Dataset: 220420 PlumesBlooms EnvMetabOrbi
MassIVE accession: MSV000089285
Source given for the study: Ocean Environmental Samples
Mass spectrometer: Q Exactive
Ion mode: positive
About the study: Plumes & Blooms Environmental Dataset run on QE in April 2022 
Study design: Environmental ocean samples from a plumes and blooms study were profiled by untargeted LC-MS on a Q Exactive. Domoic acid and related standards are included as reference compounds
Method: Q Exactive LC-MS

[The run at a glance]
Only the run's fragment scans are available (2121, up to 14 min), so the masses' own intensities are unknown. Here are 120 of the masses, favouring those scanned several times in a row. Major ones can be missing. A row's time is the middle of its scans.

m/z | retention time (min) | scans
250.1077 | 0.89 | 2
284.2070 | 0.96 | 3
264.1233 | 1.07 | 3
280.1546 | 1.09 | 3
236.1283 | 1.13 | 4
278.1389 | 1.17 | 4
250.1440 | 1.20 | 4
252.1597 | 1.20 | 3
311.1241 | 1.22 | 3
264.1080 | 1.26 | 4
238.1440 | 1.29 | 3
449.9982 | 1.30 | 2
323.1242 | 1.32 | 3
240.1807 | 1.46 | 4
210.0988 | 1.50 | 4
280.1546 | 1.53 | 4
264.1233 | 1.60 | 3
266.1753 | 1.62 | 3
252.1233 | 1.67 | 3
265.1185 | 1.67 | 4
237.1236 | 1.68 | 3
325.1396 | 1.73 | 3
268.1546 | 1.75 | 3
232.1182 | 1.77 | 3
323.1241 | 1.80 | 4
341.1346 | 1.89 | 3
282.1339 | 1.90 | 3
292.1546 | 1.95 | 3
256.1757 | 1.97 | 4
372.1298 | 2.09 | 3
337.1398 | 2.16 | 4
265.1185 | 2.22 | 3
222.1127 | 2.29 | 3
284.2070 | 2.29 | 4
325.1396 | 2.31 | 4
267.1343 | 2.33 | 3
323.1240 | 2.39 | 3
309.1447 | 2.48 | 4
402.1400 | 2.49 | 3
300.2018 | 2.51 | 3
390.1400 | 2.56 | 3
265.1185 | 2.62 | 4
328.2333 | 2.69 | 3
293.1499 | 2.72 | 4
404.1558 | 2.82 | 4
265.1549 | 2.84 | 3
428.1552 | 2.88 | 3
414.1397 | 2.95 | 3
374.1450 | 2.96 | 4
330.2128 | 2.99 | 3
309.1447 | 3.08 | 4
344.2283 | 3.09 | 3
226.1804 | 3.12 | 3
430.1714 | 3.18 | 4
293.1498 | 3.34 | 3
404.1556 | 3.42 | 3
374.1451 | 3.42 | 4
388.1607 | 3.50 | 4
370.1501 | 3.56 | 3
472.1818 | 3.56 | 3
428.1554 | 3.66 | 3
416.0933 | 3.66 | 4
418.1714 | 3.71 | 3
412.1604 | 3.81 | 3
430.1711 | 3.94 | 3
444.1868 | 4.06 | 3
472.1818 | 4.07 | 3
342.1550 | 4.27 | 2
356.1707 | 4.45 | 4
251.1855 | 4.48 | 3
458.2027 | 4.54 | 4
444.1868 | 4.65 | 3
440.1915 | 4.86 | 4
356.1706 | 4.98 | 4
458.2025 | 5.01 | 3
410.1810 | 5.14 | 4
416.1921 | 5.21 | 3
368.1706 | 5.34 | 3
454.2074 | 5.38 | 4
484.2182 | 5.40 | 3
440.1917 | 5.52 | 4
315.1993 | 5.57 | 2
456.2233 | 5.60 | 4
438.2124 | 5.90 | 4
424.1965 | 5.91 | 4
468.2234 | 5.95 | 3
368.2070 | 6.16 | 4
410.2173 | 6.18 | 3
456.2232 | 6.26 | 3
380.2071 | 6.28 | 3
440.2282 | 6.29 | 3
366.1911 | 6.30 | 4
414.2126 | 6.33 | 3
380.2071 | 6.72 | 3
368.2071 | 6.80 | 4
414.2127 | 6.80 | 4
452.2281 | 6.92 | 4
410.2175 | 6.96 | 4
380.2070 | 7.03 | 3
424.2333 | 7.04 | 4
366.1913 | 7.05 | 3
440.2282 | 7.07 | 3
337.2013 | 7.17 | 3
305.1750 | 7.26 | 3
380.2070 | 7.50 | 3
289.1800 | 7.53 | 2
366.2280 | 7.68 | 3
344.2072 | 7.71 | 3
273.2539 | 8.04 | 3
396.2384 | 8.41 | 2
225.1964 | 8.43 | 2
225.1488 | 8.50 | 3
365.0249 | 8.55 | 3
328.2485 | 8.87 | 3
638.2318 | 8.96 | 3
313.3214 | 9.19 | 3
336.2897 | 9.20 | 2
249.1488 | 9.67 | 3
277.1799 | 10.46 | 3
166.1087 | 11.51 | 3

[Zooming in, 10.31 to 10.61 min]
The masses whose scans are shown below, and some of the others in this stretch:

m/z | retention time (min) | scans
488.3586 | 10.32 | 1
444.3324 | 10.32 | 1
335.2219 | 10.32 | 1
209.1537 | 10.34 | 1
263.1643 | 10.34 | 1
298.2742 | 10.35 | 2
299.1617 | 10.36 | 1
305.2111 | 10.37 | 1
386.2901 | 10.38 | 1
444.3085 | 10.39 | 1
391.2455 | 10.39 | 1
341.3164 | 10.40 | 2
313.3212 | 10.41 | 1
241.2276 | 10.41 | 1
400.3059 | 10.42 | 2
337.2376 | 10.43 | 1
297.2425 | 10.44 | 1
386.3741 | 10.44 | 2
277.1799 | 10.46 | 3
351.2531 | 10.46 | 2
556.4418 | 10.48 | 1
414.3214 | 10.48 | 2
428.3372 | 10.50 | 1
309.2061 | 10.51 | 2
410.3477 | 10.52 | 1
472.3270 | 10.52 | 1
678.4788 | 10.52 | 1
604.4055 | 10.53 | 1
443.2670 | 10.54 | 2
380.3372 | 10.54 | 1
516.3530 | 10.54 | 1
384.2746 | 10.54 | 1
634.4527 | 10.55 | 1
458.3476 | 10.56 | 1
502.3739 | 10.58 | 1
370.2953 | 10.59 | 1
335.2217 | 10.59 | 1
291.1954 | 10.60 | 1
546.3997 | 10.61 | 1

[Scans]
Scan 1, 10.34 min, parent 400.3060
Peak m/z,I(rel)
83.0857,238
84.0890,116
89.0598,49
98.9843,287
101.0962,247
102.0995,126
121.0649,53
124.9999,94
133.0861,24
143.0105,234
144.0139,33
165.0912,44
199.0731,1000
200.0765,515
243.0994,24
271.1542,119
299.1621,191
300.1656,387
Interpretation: Ion C22H42NO5+, likely [M+NH4]+ of C22H38O5; structure open. Some main peaks are unassigned, so the spectrum may be mixed.

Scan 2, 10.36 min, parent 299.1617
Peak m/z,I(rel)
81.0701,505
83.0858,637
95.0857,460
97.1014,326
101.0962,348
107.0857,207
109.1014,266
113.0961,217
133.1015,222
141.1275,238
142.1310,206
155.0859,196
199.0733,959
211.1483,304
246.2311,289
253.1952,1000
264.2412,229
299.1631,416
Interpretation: Ion formula C12H28O6P+; adduct and structure open. A better scan would help confirm this. Confidence 0.98.
Annotated peaks:
299.1631: C12H28O6P+ precursor
199.0733: C6H16O5P+
155.0859: C12H11+
141.1275: C9H17O+
133.1015: C10H13+
113.0961: C7H13O+
109.1014: C8H13+
107.0857: C8H11+
101.0962: C6H13O+
97.1014: C7H13+
95.0857: C7H11+
83.0858: C6H11+
81.0701: C6H9+

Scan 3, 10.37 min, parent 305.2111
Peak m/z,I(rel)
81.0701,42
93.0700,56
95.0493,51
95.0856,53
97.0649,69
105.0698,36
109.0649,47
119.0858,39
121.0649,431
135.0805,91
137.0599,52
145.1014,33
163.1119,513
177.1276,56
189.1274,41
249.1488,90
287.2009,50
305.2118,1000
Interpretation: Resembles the [M+H-H2O]+ spectrum of FA 18:3;O (m/z 277.2162); the precursor differs by +CO. Ion formula C19H29O3+. The link is tentative.
Annotated peaks:
305.2118: C19H29O3+ precursor
287.2009: C19H27O2+
249.1488: C15H21O3+
189.1274: C13H17O+
177.1276: C12H17O+
163.1119: C11H15O+
145.1014: C11H13+
137.0599: C8H9O2+
135.0805: C9H11O+
121.0649: C8H9O+
119.0858: C9H11+
109.0649: C7H9O+
105.0698: C8H9+
97.0649: C6H9O+
95.0856: C7H11+
95.0493: C6H7O+
93.0700: C7H9+
81.0701: C6H9+

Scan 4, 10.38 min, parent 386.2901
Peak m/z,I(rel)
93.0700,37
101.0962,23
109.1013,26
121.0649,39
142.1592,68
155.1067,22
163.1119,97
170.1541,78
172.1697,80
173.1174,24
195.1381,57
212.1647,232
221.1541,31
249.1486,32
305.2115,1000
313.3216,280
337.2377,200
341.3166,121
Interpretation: Ion formula C21H40NO5+; adduct and structure open. Confidence 0.98.
Annotated peaks:
337.2377: C20H33O4+
305.2115: C19H29O3+
212.1647: C12H22NO2+
195.1381: C12H19O2+
172.1697: C10H22NO+
170.1541: C10H20NO+
163.1119: C11H15O+

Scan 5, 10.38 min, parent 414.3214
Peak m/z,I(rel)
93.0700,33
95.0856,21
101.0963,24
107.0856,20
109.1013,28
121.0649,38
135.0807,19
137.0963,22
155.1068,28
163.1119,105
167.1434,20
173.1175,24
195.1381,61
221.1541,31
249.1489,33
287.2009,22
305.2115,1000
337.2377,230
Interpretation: Best ion formula, uncertain: C23H44NO5+. A better scan would help confirm this. Some main peaks are unassigned, so the spectrum may be mixed.

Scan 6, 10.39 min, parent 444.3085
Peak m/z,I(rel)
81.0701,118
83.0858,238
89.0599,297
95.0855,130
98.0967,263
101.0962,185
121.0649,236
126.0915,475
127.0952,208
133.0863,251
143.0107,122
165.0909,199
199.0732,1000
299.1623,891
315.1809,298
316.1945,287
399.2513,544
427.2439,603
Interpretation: Best ion formula, uncertain: C20H47NO7P+. A better scan would help confirm this. Confidence 0.83.
Annotated peaks:
399.2513: C18H40O7P+
299.1623: C12H28O6P+
199.0732: C6H16O5P+
165.0909: C10H13O2+
143.0107: C2H8O5P+
133.0863: C6H13O3+
121.0649: C8H9O+
101.0962: C6H13O+
95.0855: C7H11+
89.0599: C4H9O2+
83.0858: C6H11+
81.0701: C6H9+

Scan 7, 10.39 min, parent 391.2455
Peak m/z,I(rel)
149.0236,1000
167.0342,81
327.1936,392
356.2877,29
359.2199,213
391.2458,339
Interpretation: Best ion formula, uncertain: C21H36NaO5+. Confidence 0.68.
Annotated peaks:
391.2458: C21H36NaO5+ precursor
359.2199: C20H32NaO4+
167.0342: C8H7O4+
149.0236: C8H5O3+

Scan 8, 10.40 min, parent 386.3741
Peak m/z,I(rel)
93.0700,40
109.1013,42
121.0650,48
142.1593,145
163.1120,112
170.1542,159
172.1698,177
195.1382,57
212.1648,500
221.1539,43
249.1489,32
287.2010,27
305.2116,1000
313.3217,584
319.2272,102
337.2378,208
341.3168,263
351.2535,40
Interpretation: Best ion formula, uncertain: C22H48N3O2+. Confidence 0.85.
Annotated peaks:
341.3168: C20H41N2O2+
313.3217: C19H41N2O+
212.1648: C12H22NO2+
195.1382: C12H19O2+
172.1698: C10H22NO+
170.1542: C10H20NO+
163.1120: C11H15O+
142.1593: C9H20N+
121.0650: C8H9O+
109.1013: C8H13+
93.0700: C7H9+

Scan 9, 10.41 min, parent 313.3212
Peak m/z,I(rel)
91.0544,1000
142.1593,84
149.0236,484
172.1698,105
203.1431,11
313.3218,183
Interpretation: Ion C19H41N2O+, likely [M+H]+ of C19H40N2O; structure open. Confidence 0.88. Likely class: Carboxylic acids and derivatives. A better scan would help confirm this.
Annotated peaks:
313.3218: C19H41N2O+ precursor
172.1698: C10H22NO+
142.1593: C9H20N+
91.0544: C7H7+

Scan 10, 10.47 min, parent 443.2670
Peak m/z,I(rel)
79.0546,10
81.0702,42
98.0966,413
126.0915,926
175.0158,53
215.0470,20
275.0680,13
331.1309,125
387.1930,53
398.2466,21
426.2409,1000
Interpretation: Neutral losses: NH3 to 426.2409. Candidate ion formulas, none certain: C27H36N2NaO2+, score 0.56. Top candidate: [M+Na]+ of C27H36N2O2. If C27H36N2NaO2+: peaks explained: 426.2409 C27H33NNaO2+, 126.0915 C7H12NO+, 98.0966 C6H12N+, 81.0702 C6H9+.

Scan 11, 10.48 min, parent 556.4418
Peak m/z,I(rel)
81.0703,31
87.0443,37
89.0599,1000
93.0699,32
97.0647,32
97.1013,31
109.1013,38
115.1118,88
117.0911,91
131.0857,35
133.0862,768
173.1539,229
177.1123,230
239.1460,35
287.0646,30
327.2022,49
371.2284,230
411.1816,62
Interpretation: Likely Octaethylene glycol monododecyl ether, CCCCCCCCCCCCOCCOCCOCCOCCOCCOCCOCCOCCO or a close isomer (C28H58O9, [M+NH4]+). Confidence 0.71. Likely class: Organooxygen compounds.
Annotated peaks:
371.2284: C16H35O9+
327.2022: C14H31O8+
177.1123: C8H17O4+
173.1539: C10H21O2+
133.0862: C6H13O3+
117.0911: C6H13O2+
115.1118: C7H15O+
89.0599: C4H9O2+

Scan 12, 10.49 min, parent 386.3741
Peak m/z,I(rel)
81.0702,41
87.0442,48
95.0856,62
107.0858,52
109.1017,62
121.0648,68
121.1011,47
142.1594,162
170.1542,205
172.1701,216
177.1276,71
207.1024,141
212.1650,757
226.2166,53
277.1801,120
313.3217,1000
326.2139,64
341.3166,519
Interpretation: Best ion formula, uncertain: C22H48N3O2+. Confidence 0.85.
Annotated peaks:
341.3166: C20H41N2O2+
313.3217: C19H41N2O+
226.2166: C14H28NO+
212.1650: C12H22NO2+
177.1276: C12H17O+
172.1701: C10H22NO+
170.1542: C10H20NO+
142.1594: C9H20N+
121.1011: C9H13+
121.0648: C8H9O+
109.1017: C8H13+
107.0858: C8H11+
95.0856: C7H11+
87.0442: C4H7O2+
81.0702: C6H9+

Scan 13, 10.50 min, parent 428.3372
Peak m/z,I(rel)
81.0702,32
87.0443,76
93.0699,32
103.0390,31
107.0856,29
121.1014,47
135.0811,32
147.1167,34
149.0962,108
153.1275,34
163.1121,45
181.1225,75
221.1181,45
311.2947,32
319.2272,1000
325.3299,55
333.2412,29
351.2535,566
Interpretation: Best ion formula, uncertain: C24H46NO5+. The call may need more than this one scan. Some main peaks are unassigned, so the spectrum may be mixed.

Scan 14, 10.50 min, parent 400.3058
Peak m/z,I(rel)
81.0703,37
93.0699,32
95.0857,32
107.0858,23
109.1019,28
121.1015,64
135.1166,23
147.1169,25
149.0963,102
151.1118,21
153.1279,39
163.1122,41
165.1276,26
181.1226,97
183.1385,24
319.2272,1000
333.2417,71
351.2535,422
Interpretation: Ion C22H42NO5+, likely [M+NH4]+ of C22H38O5; structure open. Confidence 0.98.
Annotated peaks:
351.2535: C21H35O4+
319.2272: C20H31O3+
181.1226: C11H17O2+
163.1122: C11H15O+
149.0963: C10H13O+
121.1015: C9H13+

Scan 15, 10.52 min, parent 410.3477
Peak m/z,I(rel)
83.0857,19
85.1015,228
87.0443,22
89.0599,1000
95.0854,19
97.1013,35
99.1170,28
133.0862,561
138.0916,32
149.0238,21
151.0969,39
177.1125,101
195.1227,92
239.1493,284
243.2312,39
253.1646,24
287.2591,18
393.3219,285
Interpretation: Tentatively 2-[2-[2-[2-(2-undecoxyethoxy)ethoxy]ethoxy]ethoxy]ethanol, CCCCCCCCCCCOCCOCCOCCOCCOCCO or a related isomer (C21H44O6, [M+NH4]+). Confidence 0.66.
Annotated peaks:
393.3219: C21H45O6+
239.1493: C10H23O6+
195.1227: C8H19O5+
85.1015: C6H13+

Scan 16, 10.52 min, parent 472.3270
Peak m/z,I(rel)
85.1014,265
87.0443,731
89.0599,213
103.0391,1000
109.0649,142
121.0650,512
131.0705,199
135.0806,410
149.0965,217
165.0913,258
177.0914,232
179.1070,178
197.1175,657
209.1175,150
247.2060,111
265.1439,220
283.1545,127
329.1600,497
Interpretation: Tentatively CCCCCCCCCc1ccc(OCCOCCOCCOCCOCC(=O)O)cc1 or a related isomer (C25H42O7, [M+NH4]+). Confidence 0.52.
Annotated peaks:
329.1600: C16H25O7+
283.1545: C15H23O5+
247.2060: C17H27O+
209.1175: C12H17O3+
197.1175: C11H17O3+
179.1070: C11H15O2+
177.0914: C11H13O2+
165.0913: C10H13O2+
149.0965: C10H13O+
135.0806: C9H11O+
131.0705: C6H11O3+
121.0650: C8H9O+
109.0649: C7H9O+
103.0391: C4H7O3+
87.0443: C4H7O2+
85.1014: C6H13+
Candidates for C25H42O7 [M+NH4]+, with the chance of each:
CCCCCCCCCc1ccc(OCCOCCOCCOCCOCC(=O)O)cc1, p=0.21
CCC(C)CCC(CC)c1ccc(OCCOCCOCCOCCOCC(=O)O)cc1, p=0.09
CCCCCCC(C)(C)c1ccc(OCCOCCOCCOCCOCC(=O)O)cc1 (in silico), p=0.05
other, p=0.65

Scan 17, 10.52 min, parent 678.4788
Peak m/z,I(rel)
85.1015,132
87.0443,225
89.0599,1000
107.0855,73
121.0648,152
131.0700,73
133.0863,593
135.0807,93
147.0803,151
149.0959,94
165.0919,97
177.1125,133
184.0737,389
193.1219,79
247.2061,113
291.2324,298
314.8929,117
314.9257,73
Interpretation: Small ions: 149.0959 C10H13O+, 147.0803 C10H11O+, 135.0807 C9H11O+, 133.0863 C6H13O3+, 121.0648 C8H9O+, 107.0855 C8H11+, 89.0599 C4H9O2+, 87.0443 C4H7O2+, 85.1015 C6H13+. Possible markers: 133.0863 (polyethylene glycol unit), 89.0599 (polyethylene glycol unit).

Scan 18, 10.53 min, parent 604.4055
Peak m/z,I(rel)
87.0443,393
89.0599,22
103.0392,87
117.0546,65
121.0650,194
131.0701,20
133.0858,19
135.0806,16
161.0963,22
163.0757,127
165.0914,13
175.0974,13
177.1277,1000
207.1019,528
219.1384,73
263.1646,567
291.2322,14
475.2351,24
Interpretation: Candidate ion formulas, none certain: C31H58NO10+, score 0.79. If C31H58NO10+: peaks explained: 263.1646 C16H23O3+, 219.1384 C14H19O2+, 207.1019 C12H15O3+, 177.1277 C12H17O+, 163.0757 C10H11O2+, 121.0650 C8H9O+, 117.0546 C5H9O3+, 103.0392 C4H7O3+, 87.0443 C4H7O2+.

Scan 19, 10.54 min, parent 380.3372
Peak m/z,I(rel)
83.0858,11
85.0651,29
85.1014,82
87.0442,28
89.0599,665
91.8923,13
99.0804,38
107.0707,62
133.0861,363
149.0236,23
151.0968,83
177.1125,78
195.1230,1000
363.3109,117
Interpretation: Tentatively 3,6,9,12-Tetraoxatetracosan-1-ol, CCCCCCCCCCCCOCCOCCOCCOCCO or a related isomer (C20H42O5, [M+NH4]+). Confidence 0.68.
Annotated peaks:
363.3109: C20H43O5+
195.1230: C8H19O5+
151.0968: C6H15O4+
107.0707: C4H11O3+
85.1014: C6H13+

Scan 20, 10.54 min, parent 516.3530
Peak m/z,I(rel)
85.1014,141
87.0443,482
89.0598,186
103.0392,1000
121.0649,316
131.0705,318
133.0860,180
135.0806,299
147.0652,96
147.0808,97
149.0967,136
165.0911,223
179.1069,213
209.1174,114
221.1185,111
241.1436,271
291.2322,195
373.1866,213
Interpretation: Ion formula C27H50NO8+; adduct and structure open. Confidence 0.99.
Annotated peaks:
373.1866: C18H29O8+
291.2322: C19H31O2+
241.1436: C13H21O4+
221.1185: C13H17O3+
209.1174: C12H17O3+
179.1069: C11H15O2+
165.0911: C10H13O2+
149.0967: C10H13O+
147.0808: C10H11O+
147.0652: C6H11O4+
135.0806: C9H11O+
131.0705: C6H11O3+
121.0649: C8H9O+
103.0392: C4H7O3+
87.0443: C4H7O2+
85.1014: C6H13+

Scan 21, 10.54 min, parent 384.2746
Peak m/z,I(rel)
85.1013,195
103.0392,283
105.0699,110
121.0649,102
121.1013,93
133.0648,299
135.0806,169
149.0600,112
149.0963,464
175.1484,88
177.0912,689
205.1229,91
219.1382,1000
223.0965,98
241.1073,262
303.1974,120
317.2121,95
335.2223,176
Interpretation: Ion C21H38NO5+, likely [M+NH4]+ of C21H34O5; structure open. Confidence 0.75.
Annotated peaks:
335.2223: C20H31O4+
317.2121: C20H29O3+
241.1073: C12H17O5+
205.1229: C13H17O2+
177.0912: C11H13O2+
175.1484: C13H19+
149.0963: C10H13O+
149.0600: C9H9O2+
135.0806: C9H11O+
133.0648: C9H9O+
121.1013: C9H13+
121.0649: C8H9O+
105.0699: C8H9+
103.0392: C4H7O3+
85.1013: C6H13+

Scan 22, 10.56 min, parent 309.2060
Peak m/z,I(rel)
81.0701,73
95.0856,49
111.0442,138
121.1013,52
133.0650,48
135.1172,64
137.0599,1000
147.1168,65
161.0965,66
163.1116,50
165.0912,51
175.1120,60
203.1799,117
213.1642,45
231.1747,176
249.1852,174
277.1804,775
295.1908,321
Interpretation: Ion C18H29O4+, likely [M+H]+ of C18H28O4; structure open. Confidence 0.80.
Annotated peaks:
295.1908: C17H27O4+
277.1804: C17H25O3+
249.1852: C16H25O2+
231.1747: C16H23O+
213.1642: C16H21+
203.1799: C15H23+
175.1120: C12H15O+
165.0912: C10H13O2+
163.1116: C11H15O+
161.0965: C11H13O+
147.1168: C11H15+
137.0599: C8H9O2+
135.1172: C10H15+
133.0650: C9H9O+
121.1013: C9H13+
111.0442: C6H7O2+
95.0856: C7H11+
81.0701: C6H9+

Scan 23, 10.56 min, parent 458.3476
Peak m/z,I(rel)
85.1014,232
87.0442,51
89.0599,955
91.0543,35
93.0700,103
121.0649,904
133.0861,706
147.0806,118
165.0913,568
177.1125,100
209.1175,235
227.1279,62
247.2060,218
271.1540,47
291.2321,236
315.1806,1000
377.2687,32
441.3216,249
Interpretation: Ion C25H48NO6+, likely [M+NH4]+ of C25H44O6; structure open. Confidence 1.00.
Annotated peaks:
441.3216: C25H45O6+
315.1806: C16H27O6+
271.1540: C14H23O5+
247.2060: C17H27O+
227.1279: C12H19O4+
209.1175: C12H17O3+
165.0913: C10H13O2+
147.0806: C10H11O+
121.0649: C8H9O+
93.0700: C7H9+
87.0442: C4H7O2+
85.1014: C6H13+
Candidates for C25H44O6 [M+NH4]+, with the chance of each:
CCCCCCC(C)(C)c1ccc(OCCOCCOCCOCCOCCO)cc1, p=0.28
CCCCCCCCCc1ccc(OCCOCCOCCOCCOCCO)cc1, p=0.14
other, p=0.58

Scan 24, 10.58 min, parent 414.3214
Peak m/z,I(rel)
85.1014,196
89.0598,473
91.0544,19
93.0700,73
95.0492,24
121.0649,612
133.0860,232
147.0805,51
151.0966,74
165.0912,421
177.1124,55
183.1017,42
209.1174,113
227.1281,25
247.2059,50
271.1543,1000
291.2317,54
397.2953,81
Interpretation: Ion C23H44NO5+, likely [M+NH4]+ of C23H40O5; structure open. Confidence 1.00.
Annotated peaks:
397.2953: C23H41O5+
271.1543: C14H23O5+
209.1174: C12H17O3+
183.1017: C10H15O3+
165.0912: C10H13O2+
151.0966: C6H15O4+
147.0805: C10H11O+
121.0649: C8H9O+
93.0700: C7H9+
85.1014: C6H13+

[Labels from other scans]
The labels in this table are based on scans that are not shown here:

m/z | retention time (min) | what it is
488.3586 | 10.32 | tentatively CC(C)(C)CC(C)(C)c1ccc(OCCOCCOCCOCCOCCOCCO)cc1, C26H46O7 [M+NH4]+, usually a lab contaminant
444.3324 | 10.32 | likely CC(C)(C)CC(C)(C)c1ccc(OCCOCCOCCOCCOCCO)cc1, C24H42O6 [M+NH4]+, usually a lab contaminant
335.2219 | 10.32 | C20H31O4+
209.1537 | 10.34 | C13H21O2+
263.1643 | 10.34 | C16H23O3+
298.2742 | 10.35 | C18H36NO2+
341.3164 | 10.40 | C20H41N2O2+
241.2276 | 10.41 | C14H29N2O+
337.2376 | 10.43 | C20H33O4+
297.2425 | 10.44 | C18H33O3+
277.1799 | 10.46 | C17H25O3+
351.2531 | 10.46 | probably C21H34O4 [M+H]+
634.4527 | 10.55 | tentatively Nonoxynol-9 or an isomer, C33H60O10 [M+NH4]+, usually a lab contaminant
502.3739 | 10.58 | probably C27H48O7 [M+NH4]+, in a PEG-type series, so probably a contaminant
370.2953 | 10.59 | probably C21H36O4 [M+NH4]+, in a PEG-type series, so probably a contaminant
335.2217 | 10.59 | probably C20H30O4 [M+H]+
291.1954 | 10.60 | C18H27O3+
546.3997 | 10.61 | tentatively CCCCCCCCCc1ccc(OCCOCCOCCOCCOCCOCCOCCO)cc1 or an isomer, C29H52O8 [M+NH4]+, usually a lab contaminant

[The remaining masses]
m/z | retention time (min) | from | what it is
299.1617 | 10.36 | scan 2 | probably C12H28O6P+
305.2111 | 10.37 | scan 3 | C19H29O3+
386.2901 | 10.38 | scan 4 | C21H40NO5+
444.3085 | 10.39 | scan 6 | tentatively C20H47NO7P+
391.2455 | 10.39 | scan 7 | tentatively C21H36NaO5+
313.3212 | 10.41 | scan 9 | probably C19H40N2O [M+H]+
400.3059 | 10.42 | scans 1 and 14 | probably C22H38O5 [M+NH4]+ (the spectrum may be mixed)
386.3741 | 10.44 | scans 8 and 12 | tentatively C22H48N3O2+
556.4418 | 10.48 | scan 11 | likely Octaethylene glycol monododecyl ether or an isomer, C28H58O9 [M+NH4]+, usually a lab contaminant
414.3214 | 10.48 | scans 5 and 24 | probably C23H40O5 [M+NH4]+, in a PEG-type series, so probably a contaminant
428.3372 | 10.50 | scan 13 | tentatively C24H46NO5+ (the spectrum may be mixed)
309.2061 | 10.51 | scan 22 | probably C18H28O4 [M+H]+
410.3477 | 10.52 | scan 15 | tentatively 2-[2-[2-[2-(2-undecoxyethoxy)ethoxy]ethoxy]ethoxy]ethanol or an isomer, C21H44O6 [M+NH4]+, usually a lab contaminant
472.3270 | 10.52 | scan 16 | tentatively CCCCCCCCCc1ccc(OCCOCCOCCOCCOCC(=O)O)cc1 or an isomer, C25H42O7 [M+NH4]+, usually a lab contaminant
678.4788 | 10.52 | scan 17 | no label
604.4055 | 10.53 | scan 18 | no label
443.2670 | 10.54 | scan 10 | no label
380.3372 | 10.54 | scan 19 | tentatively 3,6,9,12-Tetraoxatetracosan-1-ol or an isomer, C20H42O5 [M+NH4]+, usually a lab contaminant
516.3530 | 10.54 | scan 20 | C27H50NO8+
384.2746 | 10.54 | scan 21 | probably C21H34O5 [M+NH4]+
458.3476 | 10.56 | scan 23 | probably C25H44O6 [M+NH4]+, in a PEG-type series, so probably a contaminant